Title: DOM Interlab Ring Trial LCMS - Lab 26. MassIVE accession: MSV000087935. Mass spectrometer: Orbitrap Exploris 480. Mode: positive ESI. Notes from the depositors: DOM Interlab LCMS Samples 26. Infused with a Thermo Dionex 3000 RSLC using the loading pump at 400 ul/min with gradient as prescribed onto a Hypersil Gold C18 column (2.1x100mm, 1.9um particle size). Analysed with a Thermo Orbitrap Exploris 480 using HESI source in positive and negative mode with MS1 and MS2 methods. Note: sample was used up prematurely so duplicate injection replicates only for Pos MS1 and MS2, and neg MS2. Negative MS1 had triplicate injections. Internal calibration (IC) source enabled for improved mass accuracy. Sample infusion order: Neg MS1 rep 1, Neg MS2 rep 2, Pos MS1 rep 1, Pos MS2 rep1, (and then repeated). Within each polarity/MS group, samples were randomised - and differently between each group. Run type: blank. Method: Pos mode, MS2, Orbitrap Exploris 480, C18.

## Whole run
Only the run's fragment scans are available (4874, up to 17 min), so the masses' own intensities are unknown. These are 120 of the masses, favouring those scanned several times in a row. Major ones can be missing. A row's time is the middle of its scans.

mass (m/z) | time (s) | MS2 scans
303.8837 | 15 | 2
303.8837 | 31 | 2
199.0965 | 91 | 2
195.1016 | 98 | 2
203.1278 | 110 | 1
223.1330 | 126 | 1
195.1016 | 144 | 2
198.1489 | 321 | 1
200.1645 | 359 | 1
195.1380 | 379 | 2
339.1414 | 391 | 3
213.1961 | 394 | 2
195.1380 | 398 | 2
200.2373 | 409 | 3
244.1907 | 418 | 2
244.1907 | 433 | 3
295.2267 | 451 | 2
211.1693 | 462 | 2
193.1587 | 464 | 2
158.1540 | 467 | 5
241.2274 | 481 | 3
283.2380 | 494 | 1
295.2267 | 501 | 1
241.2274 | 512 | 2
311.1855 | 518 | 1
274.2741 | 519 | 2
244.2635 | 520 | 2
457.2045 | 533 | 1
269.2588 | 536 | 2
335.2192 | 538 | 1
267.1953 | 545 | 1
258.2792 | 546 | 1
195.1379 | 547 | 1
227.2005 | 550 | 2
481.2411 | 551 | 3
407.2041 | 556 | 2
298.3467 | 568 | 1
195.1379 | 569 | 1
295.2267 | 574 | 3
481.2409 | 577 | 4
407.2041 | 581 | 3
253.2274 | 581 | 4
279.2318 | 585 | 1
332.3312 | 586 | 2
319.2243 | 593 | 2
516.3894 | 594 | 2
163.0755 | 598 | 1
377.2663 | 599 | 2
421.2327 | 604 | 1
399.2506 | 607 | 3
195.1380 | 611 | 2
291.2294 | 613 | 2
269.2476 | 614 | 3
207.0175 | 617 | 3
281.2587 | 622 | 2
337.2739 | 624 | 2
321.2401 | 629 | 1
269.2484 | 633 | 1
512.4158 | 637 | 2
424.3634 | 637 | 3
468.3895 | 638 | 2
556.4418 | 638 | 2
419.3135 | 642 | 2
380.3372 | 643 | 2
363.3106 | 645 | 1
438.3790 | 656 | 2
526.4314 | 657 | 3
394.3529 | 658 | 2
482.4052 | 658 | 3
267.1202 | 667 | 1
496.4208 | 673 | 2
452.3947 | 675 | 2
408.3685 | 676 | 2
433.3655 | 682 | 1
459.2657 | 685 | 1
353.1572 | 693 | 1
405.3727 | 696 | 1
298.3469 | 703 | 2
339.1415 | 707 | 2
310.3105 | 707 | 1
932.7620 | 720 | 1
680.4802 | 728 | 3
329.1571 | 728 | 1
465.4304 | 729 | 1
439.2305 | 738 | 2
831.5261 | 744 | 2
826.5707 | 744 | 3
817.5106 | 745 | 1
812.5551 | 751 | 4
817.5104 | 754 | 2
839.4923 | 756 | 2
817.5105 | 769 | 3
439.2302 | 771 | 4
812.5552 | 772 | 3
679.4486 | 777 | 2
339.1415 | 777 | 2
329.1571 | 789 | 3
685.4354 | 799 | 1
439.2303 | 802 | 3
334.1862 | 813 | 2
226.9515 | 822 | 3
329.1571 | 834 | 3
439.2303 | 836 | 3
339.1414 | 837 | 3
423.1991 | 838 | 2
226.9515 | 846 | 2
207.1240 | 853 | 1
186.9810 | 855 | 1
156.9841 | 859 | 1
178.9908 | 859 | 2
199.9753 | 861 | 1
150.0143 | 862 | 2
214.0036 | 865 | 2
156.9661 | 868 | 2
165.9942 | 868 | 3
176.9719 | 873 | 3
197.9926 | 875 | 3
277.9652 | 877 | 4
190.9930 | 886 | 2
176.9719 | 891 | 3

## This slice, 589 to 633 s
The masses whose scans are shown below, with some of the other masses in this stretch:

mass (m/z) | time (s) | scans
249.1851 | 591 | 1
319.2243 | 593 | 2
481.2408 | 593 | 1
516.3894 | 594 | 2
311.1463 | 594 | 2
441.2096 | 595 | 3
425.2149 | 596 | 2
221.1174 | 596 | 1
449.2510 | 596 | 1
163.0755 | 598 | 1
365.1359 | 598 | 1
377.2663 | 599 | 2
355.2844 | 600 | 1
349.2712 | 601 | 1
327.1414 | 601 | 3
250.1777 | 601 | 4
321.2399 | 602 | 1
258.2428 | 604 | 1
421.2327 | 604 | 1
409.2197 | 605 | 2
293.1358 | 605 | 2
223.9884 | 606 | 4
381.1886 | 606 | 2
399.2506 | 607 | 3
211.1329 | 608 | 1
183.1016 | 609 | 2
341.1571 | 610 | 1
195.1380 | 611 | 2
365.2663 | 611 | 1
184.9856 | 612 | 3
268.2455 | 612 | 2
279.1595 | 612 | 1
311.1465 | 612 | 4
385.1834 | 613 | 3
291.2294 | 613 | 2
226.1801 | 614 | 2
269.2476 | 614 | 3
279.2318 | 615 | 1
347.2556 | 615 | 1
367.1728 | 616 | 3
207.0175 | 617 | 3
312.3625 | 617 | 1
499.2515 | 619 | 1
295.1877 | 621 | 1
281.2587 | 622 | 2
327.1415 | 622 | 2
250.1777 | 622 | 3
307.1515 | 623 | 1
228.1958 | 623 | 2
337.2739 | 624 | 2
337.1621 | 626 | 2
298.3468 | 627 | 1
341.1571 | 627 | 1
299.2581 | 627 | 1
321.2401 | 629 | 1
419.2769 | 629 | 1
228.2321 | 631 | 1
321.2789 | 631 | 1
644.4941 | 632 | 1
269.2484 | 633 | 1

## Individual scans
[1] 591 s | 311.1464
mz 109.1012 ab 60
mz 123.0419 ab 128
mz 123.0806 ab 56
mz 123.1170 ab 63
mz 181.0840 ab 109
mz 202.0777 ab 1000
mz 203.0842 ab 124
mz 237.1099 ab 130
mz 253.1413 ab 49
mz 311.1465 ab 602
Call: Best ion formula, uncertain: C14H24NaO6+.

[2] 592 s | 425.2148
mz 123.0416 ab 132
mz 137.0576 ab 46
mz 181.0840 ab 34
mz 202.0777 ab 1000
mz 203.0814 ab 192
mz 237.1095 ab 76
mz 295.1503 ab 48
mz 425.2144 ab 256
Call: Best ion formula, uncertain: C20H34NaO8+. The call may need more than this one scan. Estimated probability 0.64.
Fragment ions:
123.0416 C5H8NaO2+
137.0576 C6H10NaO2+
237.1095 C11H18NaO4+
425.2144 precursor

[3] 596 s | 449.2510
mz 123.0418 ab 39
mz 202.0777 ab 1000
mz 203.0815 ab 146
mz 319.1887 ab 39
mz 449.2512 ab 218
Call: Not annotated.

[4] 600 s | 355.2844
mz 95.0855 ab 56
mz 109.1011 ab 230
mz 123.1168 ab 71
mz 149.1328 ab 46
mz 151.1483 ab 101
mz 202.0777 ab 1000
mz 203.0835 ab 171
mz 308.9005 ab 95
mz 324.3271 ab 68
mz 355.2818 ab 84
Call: Ion formula C21H39O4+; adduct and structure open. A better scan would help confirm this. Much of the strong signal is not assigned to this ion.

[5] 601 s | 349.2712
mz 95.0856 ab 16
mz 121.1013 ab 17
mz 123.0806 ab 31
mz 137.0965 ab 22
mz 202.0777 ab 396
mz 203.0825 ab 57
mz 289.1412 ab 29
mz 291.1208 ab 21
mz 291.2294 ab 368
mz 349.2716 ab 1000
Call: Low-mass fragments fit 137.0965 C9H13O+, 123.0806 C8H11O+.

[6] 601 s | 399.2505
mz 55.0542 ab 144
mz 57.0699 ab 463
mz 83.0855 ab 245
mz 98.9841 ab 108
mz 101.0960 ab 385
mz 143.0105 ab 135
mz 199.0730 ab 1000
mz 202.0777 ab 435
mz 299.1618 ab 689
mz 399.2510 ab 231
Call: Best structure, with high confidence: Tri(butoxyethyl)phosphate, CCCCOCCOP(=O)(OCCOCCCC)OCCOCCCC (C18H39O7P, [M+H]+). Estimated probability 0.95.
Structure candidates for C18H39O7P [M+H]+, most likely first:
Tri(butoxyethyl)phosphate, CCCCOCCOP(=O)(OCCOCCCC)OCCOCCCC: 0.95
other: 0.05
Fragment ions:
55.0542 C4H7+
57.0699 C4H9+ (*CCCC)
83.0855 C6H11+
98.9841 H4O4P+
101.0960 C6H13O+ (*CCOCCCC)
143.0105 C2H8O5P+
199.0730 C6H16O5P+
299.1618 C12H28O6P+ (*OP(=O)(OCCOCCCC)OCCOCCCC)
399.2510 precursor

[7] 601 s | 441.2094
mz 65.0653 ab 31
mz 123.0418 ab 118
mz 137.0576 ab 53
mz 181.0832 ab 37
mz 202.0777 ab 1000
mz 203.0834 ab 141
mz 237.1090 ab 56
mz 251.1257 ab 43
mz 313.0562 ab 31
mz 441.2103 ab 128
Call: Ranked ion formulas (unconfirmed): C20H34NaO9+ 0.65. Top candidate: [M+Na]+ of C20H34O9. If C20H34NaO9+: fragment formulas: 251.1257 C12H20NaO4+, 237.1090 C11H18NaO4+, 137.0576 C6H10NaO2+, 123.0418 C5H8NaO2+.

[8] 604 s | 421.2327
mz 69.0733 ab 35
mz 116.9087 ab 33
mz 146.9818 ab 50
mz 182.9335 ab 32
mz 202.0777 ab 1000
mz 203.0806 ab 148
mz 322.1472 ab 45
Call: Elutes with scan 6, and together they fit one molecule, C18H39O7P, as [M+H]+ there and [M+Na]+ here. The ion is then C18H39NaO7P+.

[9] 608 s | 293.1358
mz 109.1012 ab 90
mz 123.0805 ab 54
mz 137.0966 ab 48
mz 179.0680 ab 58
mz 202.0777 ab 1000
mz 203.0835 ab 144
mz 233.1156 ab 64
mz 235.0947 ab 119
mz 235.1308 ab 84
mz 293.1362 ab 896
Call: Low-mass fragments fit 123.0805 C8H11O+, 109.1012 C8H13+. Ranked ion formulas (unconfirmed): C20H21S+ 0.45.

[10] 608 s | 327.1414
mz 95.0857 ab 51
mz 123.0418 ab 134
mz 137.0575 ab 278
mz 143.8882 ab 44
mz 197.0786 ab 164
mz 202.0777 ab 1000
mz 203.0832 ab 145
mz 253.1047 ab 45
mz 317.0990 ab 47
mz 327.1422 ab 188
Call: Best ion formula, uncertain: C14H24NaO7+. The call may need more than this one scan.

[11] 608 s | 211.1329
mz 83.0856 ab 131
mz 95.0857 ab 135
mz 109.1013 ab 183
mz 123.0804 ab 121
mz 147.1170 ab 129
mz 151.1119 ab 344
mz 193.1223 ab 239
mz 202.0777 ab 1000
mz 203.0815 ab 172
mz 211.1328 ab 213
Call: Ion C12H19O3+, likely [M+H]+ of C12H18O3; structure open. Estimated probability 0.95.
Fragment ions:
83.0856 C6H11+
95.0857 C7H11+
109.1013 C8H13+
123.0804 C8H11O+
147.1170 C11H15+
151.1119 C10H15O+
193.1223 C12H17O2+
211.1328 precursor

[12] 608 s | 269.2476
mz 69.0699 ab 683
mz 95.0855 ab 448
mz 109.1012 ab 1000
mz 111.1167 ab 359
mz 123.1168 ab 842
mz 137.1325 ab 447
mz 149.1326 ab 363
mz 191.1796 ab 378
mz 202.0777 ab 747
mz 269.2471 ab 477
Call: Ion C17H33O2+, likely [M+H]+ of C17H32O2; structure open. Estimated probability 0.85.
Structure candidates for C17H32O2 [M+H]+, most likely first:
CC(O)CC1C(C)(O)CCC2C(C)(C)CCCC21C: 0.16
other: 0.84
Fragment ions:
69.0699 C5H9+
95.0855 C7H11+
109.1012 C8H13+
111.1167 C8H15+
123.1168 C9H15+
137.1325 C10H17+
191.1796 C14H23+
269.2471 precursor

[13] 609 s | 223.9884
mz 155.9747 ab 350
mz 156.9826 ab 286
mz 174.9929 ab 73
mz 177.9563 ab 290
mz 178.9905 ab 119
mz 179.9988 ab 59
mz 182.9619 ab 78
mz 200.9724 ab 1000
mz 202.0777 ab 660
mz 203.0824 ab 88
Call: Reads as metal adduct ion. Estimated probability 0.80.

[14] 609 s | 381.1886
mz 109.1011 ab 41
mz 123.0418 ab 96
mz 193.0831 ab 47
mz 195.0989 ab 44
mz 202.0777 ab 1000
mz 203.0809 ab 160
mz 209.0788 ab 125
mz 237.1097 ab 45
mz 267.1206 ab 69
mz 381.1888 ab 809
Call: Ion C18H30NaO7+, likely [M+Na]+ of C18H30O7; structure open.

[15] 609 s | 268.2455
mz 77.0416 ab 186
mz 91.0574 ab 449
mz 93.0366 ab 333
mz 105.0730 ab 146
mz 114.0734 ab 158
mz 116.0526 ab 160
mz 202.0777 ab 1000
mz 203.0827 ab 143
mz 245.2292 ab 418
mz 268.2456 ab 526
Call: Unknown.

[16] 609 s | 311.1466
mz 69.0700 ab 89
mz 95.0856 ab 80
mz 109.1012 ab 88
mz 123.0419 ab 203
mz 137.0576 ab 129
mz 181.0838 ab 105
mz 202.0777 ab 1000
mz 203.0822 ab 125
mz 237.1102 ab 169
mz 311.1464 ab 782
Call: Best ion formula, uncertain: C14H24NaO6+.

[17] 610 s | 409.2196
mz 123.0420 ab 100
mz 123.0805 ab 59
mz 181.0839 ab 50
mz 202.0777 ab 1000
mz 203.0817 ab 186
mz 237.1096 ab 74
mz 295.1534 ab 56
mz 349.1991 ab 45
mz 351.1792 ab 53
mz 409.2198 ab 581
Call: Best ion formula, uncertain: C20H34NaO7+. A better scan would help confirm this.

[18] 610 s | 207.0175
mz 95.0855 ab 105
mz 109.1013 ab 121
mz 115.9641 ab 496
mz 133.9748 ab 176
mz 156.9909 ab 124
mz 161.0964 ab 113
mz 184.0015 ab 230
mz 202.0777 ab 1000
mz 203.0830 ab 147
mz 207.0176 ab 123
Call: No confident match or formula.

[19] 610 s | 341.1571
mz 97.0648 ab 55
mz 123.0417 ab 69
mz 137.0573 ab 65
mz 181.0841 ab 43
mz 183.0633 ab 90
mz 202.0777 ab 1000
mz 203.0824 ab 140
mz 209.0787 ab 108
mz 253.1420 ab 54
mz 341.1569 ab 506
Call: Best ion formula, uncertain: C15H26NaO7+. The call may need more than this one scan. Much of the strong signal is not assigned to this ion.

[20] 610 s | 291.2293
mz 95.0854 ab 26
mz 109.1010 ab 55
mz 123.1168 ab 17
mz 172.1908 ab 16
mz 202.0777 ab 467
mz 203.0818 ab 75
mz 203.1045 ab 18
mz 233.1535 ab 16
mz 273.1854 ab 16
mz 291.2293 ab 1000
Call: Appears at about the same time as scan 12, and the two masses fit one molecule, C17H32O2, as [M+H]+ there and [M+Na]+ here. That would make the ion C17H32NaO2+.

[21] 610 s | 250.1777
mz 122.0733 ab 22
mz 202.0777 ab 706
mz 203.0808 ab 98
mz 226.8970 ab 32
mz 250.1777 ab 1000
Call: Ion formula C13H25NNaO2+; adduct and structure open. Another ion of the same compound would help confirm this.

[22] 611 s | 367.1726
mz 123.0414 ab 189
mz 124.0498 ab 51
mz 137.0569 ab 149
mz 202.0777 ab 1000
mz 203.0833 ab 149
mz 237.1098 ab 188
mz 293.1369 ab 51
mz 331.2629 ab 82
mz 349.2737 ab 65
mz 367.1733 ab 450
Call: Ion formula C17H28NaO7+; adduct and structure open. A better scan would help confirm this.

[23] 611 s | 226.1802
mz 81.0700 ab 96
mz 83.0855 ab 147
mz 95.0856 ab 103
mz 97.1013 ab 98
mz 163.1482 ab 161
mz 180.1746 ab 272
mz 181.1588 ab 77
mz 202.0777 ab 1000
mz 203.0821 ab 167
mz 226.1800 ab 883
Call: Ion formula C13H24NO2+; adduct and structure open.

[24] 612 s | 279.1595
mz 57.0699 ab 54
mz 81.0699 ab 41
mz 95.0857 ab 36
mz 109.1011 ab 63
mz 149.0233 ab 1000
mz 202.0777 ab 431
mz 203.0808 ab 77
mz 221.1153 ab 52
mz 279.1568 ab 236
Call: Ion C16H23O4+, likely [M+H]+ of C16H22O4; structure open. Estimated probability 0.81.
Fragment ions:
57.0699 C4H9+
81.0699 C6H9+
109.1011 C8H13+
149.0233 C8H5O3+
279.1568 precursor

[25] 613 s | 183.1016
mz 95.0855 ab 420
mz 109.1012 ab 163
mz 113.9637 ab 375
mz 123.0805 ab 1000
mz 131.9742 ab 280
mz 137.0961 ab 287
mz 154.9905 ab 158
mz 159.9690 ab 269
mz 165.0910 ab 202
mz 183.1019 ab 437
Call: Ion C10H15O3+, likely [M+H]+ of C10H14O3; structure open. Estimated probability 0.82.
Fragment ions:
95.0855 C7H11+
109.1012 C8H13+
123.0805 C8H11O+
137.0961 C9H13O+
165.0910 C10H13O2+
183.1019 precursor

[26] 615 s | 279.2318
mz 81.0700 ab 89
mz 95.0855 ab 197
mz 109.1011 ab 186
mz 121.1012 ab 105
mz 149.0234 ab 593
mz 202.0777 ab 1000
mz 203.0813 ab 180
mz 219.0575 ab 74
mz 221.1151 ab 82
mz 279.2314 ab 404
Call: Ion formula C18H31O2+; adduct and structure open.

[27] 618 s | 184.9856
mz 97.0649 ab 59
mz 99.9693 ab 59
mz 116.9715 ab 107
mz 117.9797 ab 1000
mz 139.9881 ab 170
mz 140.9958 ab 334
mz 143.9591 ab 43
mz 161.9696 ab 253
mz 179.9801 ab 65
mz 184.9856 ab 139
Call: Reads as inorganic or metal-containing ion. Estimated probability 0.80.

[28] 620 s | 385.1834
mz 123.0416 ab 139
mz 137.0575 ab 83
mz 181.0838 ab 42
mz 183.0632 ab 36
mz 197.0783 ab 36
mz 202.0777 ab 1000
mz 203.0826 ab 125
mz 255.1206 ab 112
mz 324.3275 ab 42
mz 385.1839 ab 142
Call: Best ion formula, uncertain: C17H30NaO8+.

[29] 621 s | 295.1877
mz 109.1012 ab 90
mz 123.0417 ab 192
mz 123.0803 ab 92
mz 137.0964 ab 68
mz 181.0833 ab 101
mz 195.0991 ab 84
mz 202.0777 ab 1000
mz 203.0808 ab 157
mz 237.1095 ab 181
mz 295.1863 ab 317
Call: Best ion formula, uncertain: C15H28NaO4+. Another ion of the same compound would help confirm this.

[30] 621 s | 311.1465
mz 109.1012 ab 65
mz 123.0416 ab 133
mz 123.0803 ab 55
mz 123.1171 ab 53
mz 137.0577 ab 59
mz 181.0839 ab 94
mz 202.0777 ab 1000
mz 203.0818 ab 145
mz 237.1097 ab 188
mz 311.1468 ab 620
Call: Best ion formula, uncertain: C14H24NaO6+.

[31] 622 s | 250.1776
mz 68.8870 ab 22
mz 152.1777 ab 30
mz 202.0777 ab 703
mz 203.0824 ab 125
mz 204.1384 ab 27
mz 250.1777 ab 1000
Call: Ion formula C13H25NNaO2+; adduct and structure open. Another ion of the same compound would help confirm this.

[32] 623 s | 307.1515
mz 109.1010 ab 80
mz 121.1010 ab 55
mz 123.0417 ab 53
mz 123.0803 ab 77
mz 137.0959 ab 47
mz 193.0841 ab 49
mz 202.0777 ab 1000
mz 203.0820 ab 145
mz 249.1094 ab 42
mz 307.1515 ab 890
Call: Best ion formula, uncertain: C15H24NaO5+.

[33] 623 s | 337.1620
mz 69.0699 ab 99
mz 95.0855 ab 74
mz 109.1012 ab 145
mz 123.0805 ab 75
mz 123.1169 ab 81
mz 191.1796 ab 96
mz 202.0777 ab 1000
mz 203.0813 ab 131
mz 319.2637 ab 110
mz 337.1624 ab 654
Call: Best ion formula, uncertain: C16H26NaO6+.

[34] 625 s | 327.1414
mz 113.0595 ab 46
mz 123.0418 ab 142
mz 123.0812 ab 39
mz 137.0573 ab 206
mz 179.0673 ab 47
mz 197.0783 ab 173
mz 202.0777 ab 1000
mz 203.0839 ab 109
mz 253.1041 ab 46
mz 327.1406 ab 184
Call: Best ion formula, uncertain: C14H24NaO7+.

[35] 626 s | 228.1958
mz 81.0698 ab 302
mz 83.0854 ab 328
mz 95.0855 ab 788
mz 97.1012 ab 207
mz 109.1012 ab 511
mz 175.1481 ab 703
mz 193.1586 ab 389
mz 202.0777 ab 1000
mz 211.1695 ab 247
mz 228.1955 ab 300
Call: Ion formula C13H26NO2+; adduct and structure open. Estimated probability 1.00.
Fragment ions:
81.0698 C6H9+
83.0854 C6H11+
95.0855 C7H11+
97.1012 C7H13+
109.1012 C8H13+
175.1481 C13H19+
193.1586 C13H21O+
211.1695 C13H23O2+
228.1955 precursor

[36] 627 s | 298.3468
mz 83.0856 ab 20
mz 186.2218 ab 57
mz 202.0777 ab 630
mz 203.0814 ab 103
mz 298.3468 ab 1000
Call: Best ion formula, uncertain: C20H44N+.

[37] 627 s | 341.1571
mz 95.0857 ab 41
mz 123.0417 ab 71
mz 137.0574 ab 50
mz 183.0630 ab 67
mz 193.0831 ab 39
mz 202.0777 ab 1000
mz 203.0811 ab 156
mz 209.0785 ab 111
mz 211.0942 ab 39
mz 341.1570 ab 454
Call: Best ion formula, uncertain: C15H26NaO7+. The call may need more than this one scan. Much of the strong signal is not assigned to this ion.

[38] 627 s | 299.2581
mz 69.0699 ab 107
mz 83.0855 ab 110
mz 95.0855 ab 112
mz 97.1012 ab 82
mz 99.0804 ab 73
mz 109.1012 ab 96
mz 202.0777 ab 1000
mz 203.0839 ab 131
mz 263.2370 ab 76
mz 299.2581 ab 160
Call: Ion C18H35O3+, likely [M+H]+ of C18H34O3; structure open. Much of the strong signal is not assigned to this ion.

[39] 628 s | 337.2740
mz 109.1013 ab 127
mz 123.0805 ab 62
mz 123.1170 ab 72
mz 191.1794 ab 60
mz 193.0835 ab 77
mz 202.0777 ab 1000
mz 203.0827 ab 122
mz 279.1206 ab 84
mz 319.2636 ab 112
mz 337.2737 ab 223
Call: Ion formula C21H37O3+; adduct and structure open.

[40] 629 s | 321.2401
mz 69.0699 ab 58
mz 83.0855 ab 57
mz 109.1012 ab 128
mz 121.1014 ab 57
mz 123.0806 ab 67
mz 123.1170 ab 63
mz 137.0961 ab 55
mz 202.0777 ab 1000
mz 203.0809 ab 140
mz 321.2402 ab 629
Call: Appears at about the same time as scan 38, and together they fit one molecule, C18H34O3, as [M+H]+ there and [M+Na]+ here. So this ion is probably C18H34NaO3+.

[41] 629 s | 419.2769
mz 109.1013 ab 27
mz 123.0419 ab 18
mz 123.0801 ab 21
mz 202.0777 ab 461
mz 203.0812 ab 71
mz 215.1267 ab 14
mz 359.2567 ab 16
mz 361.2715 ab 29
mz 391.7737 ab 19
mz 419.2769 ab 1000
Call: Low-mass fragments fit 109.1013 C8H13+.

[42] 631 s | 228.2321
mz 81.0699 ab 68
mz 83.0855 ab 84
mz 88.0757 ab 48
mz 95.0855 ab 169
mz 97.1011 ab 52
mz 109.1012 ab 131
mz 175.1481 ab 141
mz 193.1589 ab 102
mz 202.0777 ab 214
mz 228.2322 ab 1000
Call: Ion C14H30NO+, likely [M+H]+ of C14H29NO; structure open. Estimated probability 0.93.
Structure candidates for C14H29NO [M+H]+, most likely first:
2-aminotetradec-3-en-1-ol, CCCCCCCCCCC=CC(N)CO: 0.27
other: 0.73
Fragment ions:
81.0699 C6H9+
83.0855 C6H11+
88.0757 C4H10NO+
95.0855 C7H11+
97.1011 C7H13+
109.1012 C8H13+
228.2322 precursor

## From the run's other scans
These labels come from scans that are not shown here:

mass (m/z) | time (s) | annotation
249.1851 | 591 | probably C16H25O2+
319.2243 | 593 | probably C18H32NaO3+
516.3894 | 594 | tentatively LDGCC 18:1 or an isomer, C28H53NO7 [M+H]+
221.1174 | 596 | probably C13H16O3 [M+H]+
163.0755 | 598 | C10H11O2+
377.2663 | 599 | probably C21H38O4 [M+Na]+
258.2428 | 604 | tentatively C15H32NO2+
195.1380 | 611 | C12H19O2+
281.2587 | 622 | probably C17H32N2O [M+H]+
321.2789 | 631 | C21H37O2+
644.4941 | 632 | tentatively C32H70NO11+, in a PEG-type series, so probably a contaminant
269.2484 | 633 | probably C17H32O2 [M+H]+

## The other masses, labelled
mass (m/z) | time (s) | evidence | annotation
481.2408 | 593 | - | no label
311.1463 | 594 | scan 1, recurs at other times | tentatively C14H24NaO6+ (perhaps background, or a peak's tail)
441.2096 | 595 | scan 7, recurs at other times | no label (perhaps background, or a peak's tail)
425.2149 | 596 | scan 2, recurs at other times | tentatively C20H34NaO8+ (perhaps background, or a peak's tail)
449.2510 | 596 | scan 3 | no label
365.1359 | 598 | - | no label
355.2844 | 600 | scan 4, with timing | probably [M+H]+ of the molecule that gives 377.2663 (C21H38O4)
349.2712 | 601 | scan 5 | no label
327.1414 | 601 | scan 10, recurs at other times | tentatively C14H24NaO7+ (perhaps background, or a peak's tail)
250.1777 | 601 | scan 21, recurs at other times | probably C13H25NNaO2+ (perhaps background, or a peak's tail)
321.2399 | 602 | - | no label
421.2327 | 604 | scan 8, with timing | probably [M+Na]+ of the molecule that gives 399.2506 (Tri(butoxyethyl)phosphate), usually a lab contaminant
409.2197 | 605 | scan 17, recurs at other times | tentatively C20H34NaO7+ (perhaps background, or a peak's tail)
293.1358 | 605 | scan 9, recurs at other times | no label (perhaps background, or a peak's tail)
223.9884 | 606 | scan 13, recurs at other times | probably a metal adduct ion (perhaps background, or a peak's tail)
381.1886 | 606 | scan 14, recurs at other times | probably C18H30O7 [M+Na]+ (perhaps background, or a peak's tail)
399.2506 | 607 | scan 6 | Tri(butoxyethyl)phosphate, C18H39O7P [M+H]+, usually a lab contaminant
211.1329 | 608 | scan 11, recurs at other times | probably C12H18O3 [M+H]+ (perhaps background, or a peak's tail)
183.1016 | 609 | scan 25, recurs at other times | probably C10H14O3 [M+H]+ (perhaps background, or a peak's tail)
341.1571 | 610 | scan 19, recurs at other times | tentatively C15H26NaO7+ (the spectrum may be mixed) (perhaps background, or a peak's tail)
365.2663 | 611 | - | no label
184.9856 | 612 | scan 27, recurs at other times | probably an inorganic or metal-containing ion (perhaps background, or a peak's tail)
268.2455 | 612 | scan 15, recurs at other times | no label (perhaps background, or a peak's tail)
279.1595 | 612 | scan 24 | probably C16H22O4 [M+H]+
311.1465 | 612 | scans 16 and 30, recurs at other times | tentatively C14H24NaO6+ (perhaps background, or a peak's tail)
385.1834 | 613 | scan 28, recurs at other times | tentatively C17H30NaO8+ (perhaps background, or a peak's tail)
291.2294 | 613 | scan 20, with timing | probably [M+Na]+ of the molecule that gives 269.2476 (C17H32O2)
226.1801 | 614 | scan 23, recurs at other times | probably C13H24NO2+ (perhaps background, or a peak's tail)
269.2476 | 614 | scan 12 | probably C17H32O2 [M+H]+
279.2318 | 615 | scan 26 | probably C18H31O2+
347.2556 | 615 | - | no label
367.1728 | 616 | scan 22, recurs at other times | probably C17H28NaO7+ (perhaps background, or a peak's tail)
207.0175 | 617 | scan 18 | no label
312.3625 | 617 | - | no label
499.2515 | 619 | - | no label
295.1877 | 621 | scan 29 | tentatively C15H28NaO4+
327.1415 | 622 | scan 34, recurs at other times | tentatively C14H24NaO7+ (perhaps background, or a peak's tail)
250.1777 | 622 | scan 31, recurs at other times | probably C13H25NNaO2+ (perhaps background, or a peak's tail)
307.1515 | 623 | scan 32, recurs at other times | tentatively C15H24NaO5+ (perhaps background, or a peak's tail)
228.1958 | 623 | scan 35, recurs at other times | C13H26NO2+ (perhaps background, or a peak's tail)
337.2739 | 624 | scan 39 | probably C21H37O3+
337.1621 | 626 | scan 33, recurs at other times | tentatively C16H26NaO6+ (perhaps background, or a peak's tail)
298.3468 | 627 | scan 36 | tentatively C20H44N+
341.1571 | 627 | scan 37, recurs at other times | tentatively C15H26NaO7+ (the spectrum may be mixed) (perhaps background, or a peak's tail)
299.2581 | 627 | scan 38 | probably C18H34O3 [M+H]+ (the spectrum may be mixed)
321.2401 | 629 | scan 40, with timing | probably [M+Na]+ of the molecule that gives 299.2581 (C18H34O3)
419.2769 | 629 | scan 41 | no label
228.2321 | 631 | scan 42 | probably C14H29NO [M+H]+

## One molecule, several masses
- At 599 s, 2 masses probably come from one molecule, C21H38O4: 377.2663 [M+Na]+ and 355.2844 [M+H]+.
- At 607 s, 2 masses probably come from one molecule, Tri(butoxyethyl)phosphate (C18H39O7P), usually a lab contaminant: 399.2506 [M+H]+ and 421.2327 [M+Na]+.
- At 614 s, 2 masses probably come from one molecule, C17H32O2: 269.2476 [M+H]+ and 291.2294 [M+Na]+.
- At 627 s, 2 masses probably come from one molecule, C18H34O3: 299.2581 [M+H]+ and 321.2401 [M+Na]+.